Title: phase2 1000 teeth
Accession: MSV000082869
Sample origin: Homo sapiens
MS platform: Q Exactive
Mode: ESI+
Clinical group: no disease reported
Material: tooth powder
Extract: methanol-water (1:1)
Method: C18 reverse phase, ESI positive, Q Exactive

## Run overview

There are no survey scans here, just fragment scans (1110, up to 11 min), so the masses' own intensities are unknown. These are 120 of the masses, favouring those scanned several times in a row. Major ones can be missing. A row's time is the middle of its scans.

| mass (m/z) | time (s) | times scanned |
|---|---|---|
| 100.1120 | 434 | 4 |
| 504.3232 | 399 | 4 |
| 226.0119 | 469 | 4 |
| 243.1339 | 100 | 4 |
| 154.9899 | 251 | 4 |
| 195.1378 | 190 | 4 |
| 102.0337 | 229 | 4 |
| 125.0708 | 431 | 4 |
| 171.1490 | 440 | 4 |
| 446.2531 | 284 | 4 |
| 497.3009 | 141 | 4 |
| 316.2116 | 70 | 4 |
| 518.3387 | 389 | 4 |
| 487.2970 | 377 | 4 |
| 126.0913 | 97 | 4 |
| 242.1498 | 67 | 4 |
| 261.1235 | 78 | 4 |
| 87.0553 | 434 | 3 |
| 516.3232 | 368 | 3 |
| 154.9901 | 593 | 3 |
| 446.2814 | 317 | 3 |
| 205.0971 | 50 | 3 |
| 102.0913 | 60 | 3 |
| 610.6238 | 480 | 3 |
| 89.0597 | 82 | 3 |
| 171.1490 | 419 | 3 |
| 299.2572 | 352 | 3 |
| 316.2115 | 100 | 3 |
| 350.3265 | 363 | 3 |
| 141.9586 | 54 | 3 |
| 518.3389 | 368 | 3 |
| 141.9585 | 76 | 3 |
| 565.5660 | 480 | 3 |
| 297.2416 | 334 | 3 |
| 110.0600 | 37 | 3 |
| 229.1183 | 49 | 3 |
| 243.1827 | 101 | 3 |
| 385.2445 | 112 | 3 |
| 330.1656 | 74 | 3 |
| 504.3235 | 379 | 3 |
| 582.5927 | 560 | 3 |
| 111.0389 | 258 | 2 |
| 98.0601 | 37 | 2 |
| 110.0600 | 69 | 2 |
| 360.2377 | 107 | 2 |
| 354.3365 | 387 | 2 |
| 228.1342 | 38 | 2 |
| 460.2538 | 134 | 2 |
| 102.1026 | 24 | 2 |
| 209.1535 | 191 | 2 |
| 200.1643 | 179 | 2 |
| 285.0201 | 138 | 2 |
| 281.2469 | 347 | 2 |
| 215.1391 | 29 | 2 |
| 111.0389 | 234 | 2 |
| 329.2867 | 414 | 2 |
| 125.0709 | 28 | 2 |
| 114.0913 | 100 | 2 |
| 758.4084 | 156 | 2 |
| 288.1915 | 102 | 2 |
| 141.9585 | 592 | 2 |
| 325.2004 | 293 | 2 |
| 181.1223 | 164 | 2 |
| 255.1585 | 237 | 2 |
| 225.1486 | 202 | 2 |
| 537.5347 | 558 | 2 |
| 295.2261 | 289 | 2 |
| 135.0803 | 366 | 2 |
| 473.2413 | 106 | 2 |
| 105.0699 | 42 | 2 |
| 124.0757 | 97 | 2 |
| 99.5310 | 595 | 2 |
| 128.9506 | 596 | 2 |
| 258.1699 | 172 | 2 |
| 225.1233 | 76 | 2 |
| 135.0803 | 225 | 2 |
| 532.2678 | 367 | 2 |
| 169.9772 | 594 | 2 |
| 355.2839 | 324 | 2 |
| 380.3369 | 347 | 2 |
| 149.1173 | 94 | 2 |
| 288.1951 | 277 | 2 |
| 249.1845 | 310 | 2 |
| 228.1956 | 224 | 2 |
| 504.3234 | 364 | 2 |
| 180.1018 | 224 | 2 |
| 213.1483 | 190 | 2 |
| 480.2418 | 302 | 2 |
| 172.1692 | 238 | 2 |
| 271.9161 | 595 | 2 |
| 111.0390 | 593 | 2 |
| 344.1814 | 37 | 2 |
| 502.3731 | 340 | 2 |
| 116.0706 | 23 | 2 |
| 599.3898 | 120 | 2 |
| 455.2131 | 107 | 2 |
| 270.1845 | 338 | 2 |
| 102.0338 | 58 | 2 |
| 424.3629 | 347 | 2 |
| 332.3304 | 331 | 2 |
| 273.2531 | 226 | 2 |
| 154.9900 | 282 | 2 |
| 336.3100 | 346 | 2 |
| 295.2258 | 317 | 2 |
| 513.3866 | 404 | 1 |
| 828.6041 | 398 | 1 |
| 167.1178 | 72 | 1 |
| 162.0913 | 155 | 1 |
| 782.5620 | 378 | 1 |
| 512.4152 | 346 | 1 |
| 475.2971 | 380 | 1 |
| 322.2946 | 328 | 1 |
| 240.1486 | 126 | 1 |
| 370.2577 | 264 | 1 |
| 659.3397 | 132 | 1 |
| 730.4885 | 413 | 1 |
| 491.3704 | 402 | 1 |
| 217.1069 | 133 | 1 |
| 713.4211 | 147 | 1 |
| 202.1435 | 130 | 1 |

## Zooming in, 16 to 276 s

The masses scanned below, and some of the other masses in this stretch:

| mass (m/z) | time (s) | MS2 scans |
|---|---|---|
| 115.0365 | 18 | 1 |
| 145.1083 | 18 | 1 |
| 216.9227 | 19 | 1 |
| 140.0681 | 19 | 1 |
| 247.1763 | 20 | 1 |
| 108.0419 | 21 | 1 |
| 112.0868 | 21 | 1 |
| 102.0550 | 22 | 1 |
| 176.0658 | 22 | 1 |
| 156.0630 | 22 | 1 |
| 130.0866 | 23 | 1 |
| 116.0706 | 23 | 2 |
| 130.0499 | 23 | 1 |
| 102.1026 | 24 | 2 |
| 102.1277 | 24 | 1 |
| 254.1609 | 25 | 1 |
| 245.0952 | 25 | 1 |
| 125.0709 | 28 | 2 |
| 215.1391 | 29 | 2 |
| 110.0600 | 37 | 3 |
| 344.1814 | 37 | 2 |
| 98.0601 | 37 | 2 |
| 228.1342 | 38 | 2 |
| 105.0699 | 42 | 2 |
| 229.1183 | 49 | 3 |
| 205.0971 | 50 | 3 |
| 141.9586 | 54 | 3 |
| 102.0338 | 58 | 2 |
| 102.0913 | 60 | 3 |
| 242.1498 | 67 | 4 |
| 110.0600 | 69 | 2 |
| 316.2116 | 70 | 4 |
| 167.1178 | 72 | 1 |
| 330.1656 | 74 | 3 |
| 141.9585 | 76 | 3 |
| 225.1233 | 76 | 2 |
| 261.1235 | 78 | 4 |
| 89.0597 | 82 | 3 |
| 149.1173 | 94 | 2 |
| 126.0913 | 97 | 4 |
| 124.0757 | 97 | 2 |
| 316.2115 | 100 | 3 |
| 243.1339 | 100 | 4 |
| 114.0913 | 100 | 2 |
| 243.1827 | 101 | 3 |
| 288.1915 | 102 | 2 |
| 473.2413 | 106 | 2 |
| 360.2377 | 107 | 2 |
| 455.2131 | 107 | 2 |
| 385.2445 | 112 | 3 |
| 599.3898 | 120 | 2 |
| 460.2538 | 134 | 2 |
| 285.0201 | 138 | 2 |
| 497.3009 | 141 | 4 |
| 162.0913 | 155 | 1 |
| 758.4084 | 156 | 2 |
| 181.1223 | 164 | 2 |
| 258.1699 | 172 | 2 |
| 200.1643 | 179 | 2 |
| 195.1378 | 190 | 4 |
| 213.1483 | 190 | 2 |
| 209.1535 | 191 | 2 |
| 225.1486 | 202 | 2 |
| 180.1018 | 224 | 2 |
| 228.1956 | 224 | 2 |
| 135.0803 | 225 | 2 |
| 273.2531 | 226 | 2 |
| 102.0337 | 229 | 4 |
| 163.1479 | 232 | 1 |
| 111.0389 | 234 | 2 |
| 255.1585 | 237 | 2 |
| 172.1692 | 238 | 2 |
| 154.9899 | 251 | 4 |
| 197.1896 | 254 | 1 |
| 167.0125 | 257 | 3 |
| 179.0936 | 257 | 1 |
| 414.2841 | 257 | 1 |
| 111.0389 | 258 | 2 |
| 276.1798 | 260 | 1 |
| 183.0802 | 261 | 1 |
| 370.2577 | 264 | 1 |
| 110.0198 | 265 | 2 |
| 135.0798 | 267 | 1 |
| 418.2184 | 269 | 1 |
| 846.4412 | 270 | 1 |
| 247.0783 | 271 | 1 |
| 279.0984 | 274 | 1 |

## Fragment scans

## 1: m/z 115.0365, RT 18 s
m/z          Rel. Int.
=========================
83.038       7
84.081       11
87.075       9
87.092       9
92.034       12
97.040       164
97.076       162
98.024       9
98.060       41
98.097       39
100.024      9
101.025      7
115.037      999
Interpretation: Tentative composition C3H8NaO3+.

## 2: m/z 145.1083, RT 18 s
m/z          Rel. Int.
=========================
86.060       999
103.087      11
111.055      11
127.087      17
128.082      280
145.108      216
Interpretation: Likely 4-guanidinobutanamide, NC(=O)CCCN=C(N)N (C5H12N4O, [M+H]+). Class: Carboxylic acids and derivatives.
Annotated peaks: 86.060 C4H8NO+ loss of CH5N3 | 128.082 C5H10N3O+ loss of NH3 | 145.108 precursor
Ranked candidates for C5H12N4O [M+H]+: 0.86 4-guanidinobutanamide, NC(=O)CCCN=C(N)N | 0.04 4-(hydrazinylmethylideneamino)butanamide, NN=CNCCCC(N)=O | 0.10 other

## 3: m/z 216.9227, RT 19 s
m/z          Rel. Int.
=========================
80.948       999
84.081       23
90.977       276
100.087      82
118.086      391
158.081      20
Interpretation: Reads as salt cluster ion (C2O2ClF3Na3+).

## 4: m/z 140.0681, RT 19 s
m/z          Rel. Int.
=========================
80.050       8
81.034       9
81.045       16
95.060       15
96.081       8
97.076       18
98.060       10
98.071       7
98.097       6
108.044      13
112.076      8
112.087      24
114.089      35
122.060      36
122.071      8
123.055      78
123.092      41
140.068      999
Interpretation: Composition C5H11NNaO2+; not identified further. Another ion of the same compound would help confirm this.

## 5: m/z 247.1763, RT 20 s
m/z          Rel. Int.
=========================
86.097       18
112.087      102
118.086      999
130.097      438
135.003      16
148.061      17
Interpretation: Formula candidates: C10H23N4O3+ 0.59. The first would be C10H22N4O3 as [M+H]+. Assuming C10H23N4O3+: fragment formulas: 130.097 C5H12N3O+, 118.086 C5H12NO2+, 112.087 C5H10N3+.

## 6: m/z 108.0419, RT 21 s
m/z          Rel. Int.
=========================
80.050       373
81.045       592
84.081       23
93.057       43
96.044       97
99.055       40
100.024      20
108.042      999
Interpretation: Unassigned.

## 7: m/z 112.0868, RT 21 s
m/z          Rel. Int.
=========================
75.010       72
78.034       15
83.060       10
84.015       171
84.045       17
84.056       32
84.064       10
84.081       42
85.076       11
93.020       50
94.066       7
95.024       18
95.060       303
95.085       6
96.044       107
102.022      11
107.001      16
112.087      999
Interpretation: Composition C5H10N3+; not identified further. A better scan would help confirm this.

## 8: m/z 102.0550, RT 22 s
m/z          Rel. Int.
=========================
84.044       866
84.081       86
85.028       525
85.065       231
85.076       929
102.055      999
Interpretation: C4H8NO2+; most likely C4H7NO2 as [M+H]+. No structure assigned.
Annotated peaks: 84.044 C4H6NO+ loss of H2O | 85.028 C4H5O2+ loss of NH3 | 102.055 precursor
Ranked candidates: 0.08 4-aminobut-2-enoic acid, NCC=CC(=O)O as [M+H]+ | 0.06 .gamma.-Amino-.beta.-hydroxybutyric acid, NCC(O)CC(=O)O as [M+H-H2O]+ | 0.04 2-aminocyclopropane-1-carboxylic acid, NC1CC1C(=O)O as [M+H]+ | 0.82 other

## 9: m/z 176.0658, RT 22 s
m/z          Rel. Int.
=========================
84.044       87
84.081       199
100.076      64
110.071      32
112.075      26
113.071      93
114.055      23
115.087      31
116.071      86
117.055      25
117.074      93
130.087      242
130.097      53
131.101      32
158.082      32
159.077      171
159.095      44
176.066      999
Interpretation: Tentative composition C5H10N3O4+. This spectrum alone may not be enough to confirm it.

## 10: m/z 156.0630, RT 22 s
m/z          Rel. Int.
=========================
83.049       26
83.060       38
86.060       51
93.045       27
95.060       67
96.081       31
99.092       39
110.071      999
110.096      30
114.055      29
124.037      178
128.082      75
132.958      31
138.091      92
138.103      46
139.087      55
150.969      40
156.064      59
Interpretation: Tentative composition C5H11NNaO3+. Another ion of the same compound would help confirm this.

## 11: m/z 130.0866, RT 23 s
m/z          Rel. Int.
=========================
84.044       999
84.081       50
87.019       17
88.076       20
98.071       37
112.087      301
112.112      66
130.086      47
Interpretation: C6H12NO2+; most likely C6H11NO2 as [M+H]+. No structure assigned.
Annotated peaks: 84.044 C4H6NO+ loss of C2H6O | 84.081 C5H10N+ loss of CH2O2 | 130.086 precursor

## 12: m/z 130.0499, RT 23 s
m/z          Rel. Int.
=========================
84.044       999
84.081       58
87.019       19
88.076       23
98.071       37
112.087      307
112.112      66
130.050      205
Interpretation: Likely Pyroglutamic acid, O=C1CCC(C(=O)O)N1 (C5H7NO3, [M+H]+). Class: Carboxylic acids and derivatives.
Annotated peaks: 84.044 C4H6NO+ loss of CH2O2 | 130.050 precursor
Ranked candidates: 0.76 Pyroglutamic acid, O=C1CCC(C(=O)O)N1 as [M+H]+ | 0.05 glutamic acid, NC(CCC(=O)O)C(=O)O as [M+H-H2O]+ | 0.19 other

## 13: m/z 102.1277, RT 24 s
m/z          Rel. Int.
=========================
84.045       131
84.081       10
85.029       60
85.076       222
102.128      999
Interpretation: Tentative composition C6H16N+.

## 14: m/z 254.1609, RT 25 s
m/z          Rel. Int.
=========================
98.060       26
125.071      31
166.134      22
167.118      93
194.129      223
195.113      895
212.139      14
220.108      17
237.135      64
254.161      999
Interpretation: Tentatively Verpacamide A, NC(N)=NCCCC1NC(=O)C2CCCN2C1=O or a related isomer (C11H19N5O2, [M+H]+). Class: Carboxylic acids and derivatives.
Annotated peaks: 167.118 C9H15N2O+ loss of C2H5N3O | 194.129 C10H16N3O+ loss of CH4N2O | 195.113 C10H15N2O2+ loss of CH5N3 | 237.135 C11H17N4O2+ loss of NH3 | 254.161 precursor

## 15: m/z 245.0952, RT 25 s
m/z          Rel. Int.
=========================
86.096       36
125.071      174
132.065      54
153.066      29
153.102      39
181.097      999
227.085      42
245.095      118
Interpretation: Tentatively Cyclo(L-Pro-OMet), C[S+]([O-])CCC1NC(=O)C2CCCN2C1=O or a related isomer (C10H16N2O3S, [M+H]+). Class: Carboxylic acids and derivatives.
Annotated peaks: 125.071 C6H9N2O+ | 132.065 C5H10NO3+ | 181.097 C9H13N2O2+ loss of CH4OS | 227.085 C10H15N2O2S+ loss of H2O | 245.095 precursor

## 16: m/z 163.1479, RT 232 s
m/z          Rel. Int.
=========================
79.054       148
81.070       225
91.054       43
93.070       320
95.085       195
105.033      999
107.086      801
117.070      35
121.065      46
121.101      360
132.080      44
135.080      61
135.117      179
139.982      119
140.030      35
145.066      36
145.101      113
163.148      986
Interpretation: Composition C12H19+; not identified further.
Annotated peaks: 79.054 C6H7+ loss of C6H12 | 81.070 C6H9+ loss of C6H10 | 91.054 C7H7+ loss of C5H12 | 93.070 C7H9+ loss of C5H10 | 95.085 C7H11+ loss of C5H8 | 107.086 C8H11+ loss of C4H8 | 121.101 C9H13+ loss of C3H6 | 135.117 C10H15+ loss of C2H4 | 163.148 precursor

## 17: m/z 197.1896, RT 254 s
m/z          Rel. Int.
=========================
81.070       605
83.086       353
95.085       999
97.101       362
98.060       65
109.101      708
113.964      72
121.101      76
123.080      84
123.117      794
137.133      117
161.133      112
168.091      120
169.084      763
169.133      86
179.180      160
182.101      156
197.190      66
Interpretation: C13H25O+; most likely C13H24O as [M+H]+. No structure assigned.
Annotated peaks: 81.070 C6H9+ | 83.086 C6H11+ | 95.085 C7H11+ | 97.101 C7H13+ | 109.101 C8H13+ loss of C5H12O | 123.117 C9H15+ loss of C4H10O | 137.133 C10H17+ loss of C3H8O | 179.180 C13H23+ loss of H2O | 197.190 precursor

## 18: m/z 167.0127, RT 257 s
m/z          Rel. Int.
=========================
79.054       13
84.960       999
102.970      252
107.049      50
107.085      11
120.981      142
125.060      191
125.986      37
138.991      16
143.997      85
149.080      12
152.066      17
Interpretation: Likely inorganic or metal-containing ion.

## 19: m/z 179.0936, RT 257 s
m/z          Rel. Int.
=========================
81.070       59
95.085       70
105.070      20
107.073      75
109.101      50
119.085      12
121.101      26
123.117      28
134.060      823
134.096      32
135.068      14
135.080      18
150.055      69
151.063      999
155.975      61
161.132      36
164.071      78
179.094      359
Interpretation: Losses from the precursor: C2H4 to 151.063. By mass alone: 109.101 C8H13+.

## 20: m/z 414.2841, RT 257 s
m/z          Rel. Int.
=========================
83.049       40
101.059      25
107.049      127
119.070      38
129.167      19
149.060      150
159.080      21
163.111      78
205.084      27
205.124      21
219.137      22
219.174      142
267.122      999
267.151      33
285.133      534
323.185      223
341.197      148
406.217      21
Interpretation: Composition C22H40NO6+; not identified further. Much of the strong signal is not assigned to this ion.

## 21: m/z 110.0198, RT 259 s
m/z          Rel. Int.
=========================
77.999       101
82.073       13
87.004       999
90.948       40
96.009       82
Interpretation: Likely inorganic or metal-containing ion. A better scan would help confirm this.

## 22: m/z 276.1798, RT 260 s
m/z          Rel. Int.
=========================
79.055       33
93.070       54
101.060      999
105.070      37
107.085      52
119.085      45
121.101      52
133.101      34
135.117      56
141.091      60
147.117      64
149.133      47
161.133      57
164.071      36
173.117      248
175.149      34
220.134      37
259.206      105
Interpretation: Tentative composition C13H26NO5+. A better scan would help confirm this.
Annotated peaks: 93.070 C7H9+ | 101.060 C5H9O2+ | 107.085 C8H11+ | 119.085 C9H11+ | 121.101 C9H13+ | 135.117 C10H15+ | 141.091 C8H13O2+ | 147.117 C11H15+ | 149.133 C11H17+ | 161.133 C12H17+ | 173.117 C9H17O3+

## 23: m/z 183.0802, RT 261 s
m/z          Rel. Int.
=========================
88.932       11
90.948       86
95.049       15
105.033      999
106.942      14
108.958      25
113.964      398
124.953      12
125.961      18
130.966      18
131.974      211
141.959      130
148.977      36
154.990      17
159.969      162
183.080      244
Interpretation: Likely Benzophenone, O=C(c1ccccc1)c1ccccc1 (C13H10O, [M+H]+). Class: Benzene and substituted derivatives.
Annotated peaks: 105.033 C7H5O+ benzoyl | 183.080 precursor
Ranked candidates for C13H10O [M+H]+: 0.80 Benzophenone, O=C(c1ccccc1)c1ccccc1 | 0.20 other

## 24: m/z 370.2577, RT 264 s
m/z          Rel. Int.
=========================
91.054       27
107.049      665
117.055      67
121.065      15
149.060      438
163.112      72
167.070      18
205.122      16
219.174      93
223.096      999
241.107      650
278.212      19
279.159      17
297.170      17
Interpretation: Composition C20H36NO5+; not identified further.
Annotated peaks: 107.049 C7H7O+ | 117.055 C5H9O3+ | 149.060 C9H9O2+ | 163.112 C11H15O+ | 219.174 C15H23O+ | 241.107 C12H17O5+

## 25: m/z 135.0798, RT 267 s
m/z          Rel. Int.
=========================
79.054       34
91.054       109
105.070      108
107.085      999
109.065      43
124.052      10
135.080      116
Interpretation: C9H11O+; most likely C9H10O as [M+H]+. No structure assigned. Class: Benzene and substituted derivatives.
Annotated peaks: 91.054 C7H7+ loss of C2H4O | 105.070 C8H9+ loss of CH2O | 107.085 C8H11+ loss of CO | 109.065 C7H9O+ loss of C2H2 | 135.080 precursor
Ranked candidates for C9H10O [M+H]+: 0.15 3,4-Dimethylbenzaldehyde, Cc1ccc(C=O)cc1C | 0.07 2,4-Dimethylbenzaldehyde, Cc1ccc(C=O)c(C)c1 | 0.04 3,5-Dimethylbenzaldehyde, Cc1cc(C)cc(C=O)c1 | 0.74 other

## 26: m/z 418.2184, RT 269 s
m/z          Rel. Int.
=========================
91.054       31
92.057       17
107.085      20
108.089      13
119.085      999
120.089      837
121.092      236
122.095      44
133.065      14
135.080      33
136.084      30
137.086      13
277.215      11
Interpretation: By mass alone: 119.085 C9H11+. Formula candidates: C18H32N3O8+ 0.18.

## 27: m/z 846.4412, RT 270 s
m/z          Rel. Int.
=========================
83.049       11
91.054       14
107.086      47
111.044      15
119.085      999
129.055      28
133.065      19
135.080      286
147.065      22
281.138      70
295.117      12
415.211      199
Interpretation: Tentatively Dimethyldibenzylidene sorbitol, Cc1ccc(C2OC3COC(c4ccc(C)c(C)c4)OC3C(C(O)CO)O2)cc1C or a related isomer (C24H30O6, [2M+NH4]+). Another ion of the same compound would help confirm this.
Annotated peaks: 107.086 C8H11+ | 119.085 C9H11+ | 135.080 C9H11O+ | 281.138 C15H21O5+ | 415.211 C24H31O6+

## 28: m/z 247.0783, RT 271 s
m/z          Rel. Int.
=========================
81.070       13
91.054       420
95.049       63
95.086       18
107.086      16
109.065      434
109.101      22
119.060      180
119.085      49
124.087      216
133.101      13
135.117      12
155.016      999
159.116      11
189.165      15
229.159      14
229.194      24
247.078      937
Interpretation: [M+H]+ of C14H14O2S; best candidate, uncertain: 1-methyl-4-(4-methylphenyl)sulfonylbenzene, Cc1ccc(S(=O)(=O)c2ccc(C)cc2)cc1. Class: Benzene and substituted derivatives.
Annotated peaks: 91.054 C7H7+ | 95.049 C6H7O+ | 109.065 C7H9O+ | 119.085 C9H11+ | 155.016 C7H7O2S+ loss of C7H8 | 247.078 precursor
Ranked candidates for C14H14O2S [M+H]+: 0.63 1-methyl-4-(4-methylphenyl)sulfonylbenzene, Cc1ccc(S(=O)(=O)c2ccc(C)cc2)cc1 | 0.04 1-methyl-2-(2-methylphenyl)sulfonylbenzene, Cc1ccccc1S(=O)(=O)c1ccccc1C | 0.03 1-methyl-3-(3-methylphenyl)sulfonylbenzene, Cc1cccc(S(=O)(=O)c2cccc(C)c2)c1 | 0.30 other

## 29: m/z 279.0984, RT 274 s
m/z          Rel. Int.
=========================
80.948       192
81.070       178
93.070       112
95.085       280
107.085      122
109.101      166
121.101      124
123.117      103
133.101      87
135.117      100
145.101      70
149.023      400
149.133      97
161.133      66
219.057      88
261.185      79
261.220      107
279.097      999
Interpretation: By mass alone: 145.101 C11H13+, 135.117 C10H15+, 133.101 C10H13+, 123.117 C9H15+, 121.101 C9H13+, 109.101 C8H13+, 107.085 C8H11+, 95.085 C7H11+, 93.070 C7H9+, 81.070 C6H9+.

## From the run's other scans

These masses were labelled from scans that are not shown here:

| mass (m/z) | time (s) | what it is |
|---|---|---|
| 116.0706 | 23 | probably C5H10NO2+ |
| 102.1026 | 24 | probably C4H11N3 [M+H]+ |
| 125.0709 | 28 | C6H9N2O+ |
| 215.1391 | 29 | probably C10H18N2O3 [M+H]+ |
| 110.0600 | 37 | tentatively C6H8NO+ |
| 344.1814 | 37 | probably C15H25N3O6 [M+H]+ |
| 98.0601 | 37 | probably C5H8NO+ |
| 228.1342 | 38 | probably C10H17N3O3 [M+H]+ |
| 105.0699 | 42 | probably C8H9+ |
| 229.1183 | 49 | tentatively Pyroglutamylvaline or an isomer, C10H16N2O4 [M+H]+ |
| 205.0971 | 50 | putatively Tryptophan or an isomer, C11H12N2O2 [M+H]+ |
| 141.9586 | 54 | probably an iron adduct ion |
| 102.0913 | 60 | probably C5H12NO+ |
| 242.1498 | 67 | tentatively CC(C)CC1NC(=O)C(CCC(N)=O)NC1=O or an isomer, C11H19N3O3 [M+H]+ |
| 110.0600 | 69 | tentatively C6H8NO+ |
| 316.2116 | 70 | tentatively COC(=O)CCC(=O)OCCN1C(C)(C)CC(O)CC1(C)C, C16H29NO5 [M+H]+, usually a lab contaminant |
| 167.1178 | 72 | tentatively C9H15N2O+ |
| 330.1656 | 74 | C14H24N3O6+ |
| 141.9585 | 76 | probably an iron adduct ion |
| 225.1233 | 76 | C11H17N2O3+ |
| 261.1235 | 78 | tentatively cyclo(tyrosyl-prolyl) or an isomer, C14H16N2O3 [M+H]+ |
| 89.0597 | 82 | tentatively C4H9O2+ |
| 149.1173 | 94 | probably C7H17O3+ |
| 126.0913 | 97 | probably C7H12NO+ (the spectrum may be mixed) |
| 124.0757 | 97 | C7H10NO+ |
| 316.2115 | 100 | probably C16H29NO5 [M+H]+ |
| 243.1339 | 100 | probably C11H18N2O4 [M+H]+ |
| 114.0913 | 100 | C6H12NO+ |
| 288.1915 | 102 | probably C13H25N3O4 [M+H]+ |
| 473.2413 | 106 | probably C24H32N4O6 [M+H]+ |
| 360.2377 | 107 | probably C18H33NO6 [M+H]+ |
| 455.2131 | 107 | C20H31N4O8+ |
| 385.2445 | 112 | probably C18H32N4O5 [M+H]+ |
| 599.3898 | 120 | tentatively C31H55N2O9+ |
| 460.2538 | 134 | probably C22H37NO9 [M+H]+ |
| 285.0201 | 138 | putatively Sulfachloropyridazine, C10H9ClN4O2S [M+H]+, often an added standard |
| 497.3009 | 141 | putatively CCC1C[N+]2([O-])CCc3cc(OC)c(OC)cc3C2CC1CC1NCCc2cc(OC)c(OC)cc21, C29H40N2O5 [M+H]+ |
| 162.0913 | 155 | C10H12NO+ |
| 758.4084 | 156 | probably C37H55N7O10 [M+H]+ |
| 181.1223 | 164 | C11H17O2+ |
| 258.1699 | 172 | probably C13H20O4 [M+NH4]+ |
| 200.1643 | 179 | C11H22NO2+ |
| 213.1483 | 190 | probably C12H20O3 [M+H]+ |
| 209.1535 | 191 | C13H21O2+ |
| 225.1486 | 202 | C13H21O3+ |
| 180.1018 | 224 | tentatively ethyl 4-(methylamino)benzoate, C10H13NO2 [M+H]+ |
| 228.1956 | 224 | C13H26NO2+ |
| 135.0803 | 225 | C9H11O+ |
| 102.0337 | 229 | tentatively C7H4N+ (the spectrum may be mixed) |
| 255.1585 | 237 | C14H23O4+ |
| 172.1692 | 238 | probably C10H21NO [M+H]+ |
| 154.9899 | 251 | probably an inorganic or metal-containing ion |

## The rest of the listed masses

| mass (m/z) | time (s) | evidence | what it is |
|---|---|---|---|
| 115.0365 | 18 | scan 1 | tentatively C3H8NaO3+ |
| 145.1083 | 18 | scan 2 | likely 4-guanidinobutanamide, C5H12N4O [M+H]+ |
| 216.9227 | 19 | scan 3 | probably a salt cluster ion |
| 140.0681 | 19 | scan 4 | probably C5H11NNaO2+ |
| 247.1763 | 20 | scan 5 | unknown |
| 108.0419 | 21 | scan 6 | unknown |
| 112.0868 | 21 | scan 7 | probably C5H10N3+ |
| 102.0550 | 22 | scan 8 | probably C4H7NO2 [M+H]+ |
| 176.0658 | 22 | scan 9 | tentatively C5H10N3O4+ |
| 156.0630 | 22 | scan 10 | tentatively C5H11NNaO3+ |
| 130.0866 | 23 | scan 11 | probably C6H11NO2 [M+H]+ |
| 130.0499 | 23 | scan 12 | likely Pyroglutamic acid, C5H7NO3 [M+H]+ |
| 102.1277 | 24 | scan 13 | tentatively C6H16N+ |
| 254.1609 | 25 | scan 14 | tentatively Verpacamide A or an isomer, C11H19N5O2 [M+H]+ |
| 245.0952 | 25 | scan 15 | tentatively Cyclo(L-Pro-OMet) or an isomer, C10H16N2O3S [M+H]+ |
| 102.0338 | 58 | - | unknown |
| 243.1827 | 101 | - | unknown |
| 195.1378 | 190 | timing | probably [M+H-H2O]+ of the molecule that gives 213.1483 (C12H20O3) |
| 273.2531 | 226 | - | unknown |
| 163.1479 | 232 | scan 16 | C12H19+ |
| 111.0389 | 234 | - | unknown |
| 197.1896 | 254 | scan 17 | probably C13H24O [M+H]+ |
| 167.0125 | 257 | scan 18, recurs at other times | probably an inorganic or metal-containing ion (perhaps background, or a peak's tail) |
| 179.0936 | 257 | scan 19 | unknown |
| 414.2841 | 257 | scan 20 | probably C22H40NO6+ (the spectrum may be mixed) |
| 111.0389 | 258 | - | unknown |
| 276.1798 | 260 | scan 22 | tentatively C13H26NO5+ |
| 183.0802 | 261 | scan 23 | likely Benzophenone, C13H10O [M+H]+, usually a lab contaminant |
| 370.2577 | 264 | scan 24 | C20H36NO5+ |
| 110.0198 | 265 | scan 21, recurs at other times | probably an inorganic or metal-containing ion (perhaps background, or a peak's tail) |
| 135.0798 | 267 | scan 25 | probably C9H10O [M+H]+ |
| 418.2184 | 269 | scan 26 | unknown |
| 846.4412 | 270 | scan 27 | tentatively Dimethyldibenzylidene sorbitol or an isomer, C24H30O6 [2M+NH4]+ |
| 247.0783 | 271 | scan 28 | tentatively 1-methyl-4-(4-methylphenyl)sulfonylbenzene, C14H14O2S [M+H]+, usually a lab contaminant |
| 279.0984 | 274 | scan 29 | unknown |

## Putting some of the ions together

- At 190 s, 2 masses probably come from one molecule, C12H20O3: 213.1483 [M+H]+ and 195.1378 [M+H-H2O]+.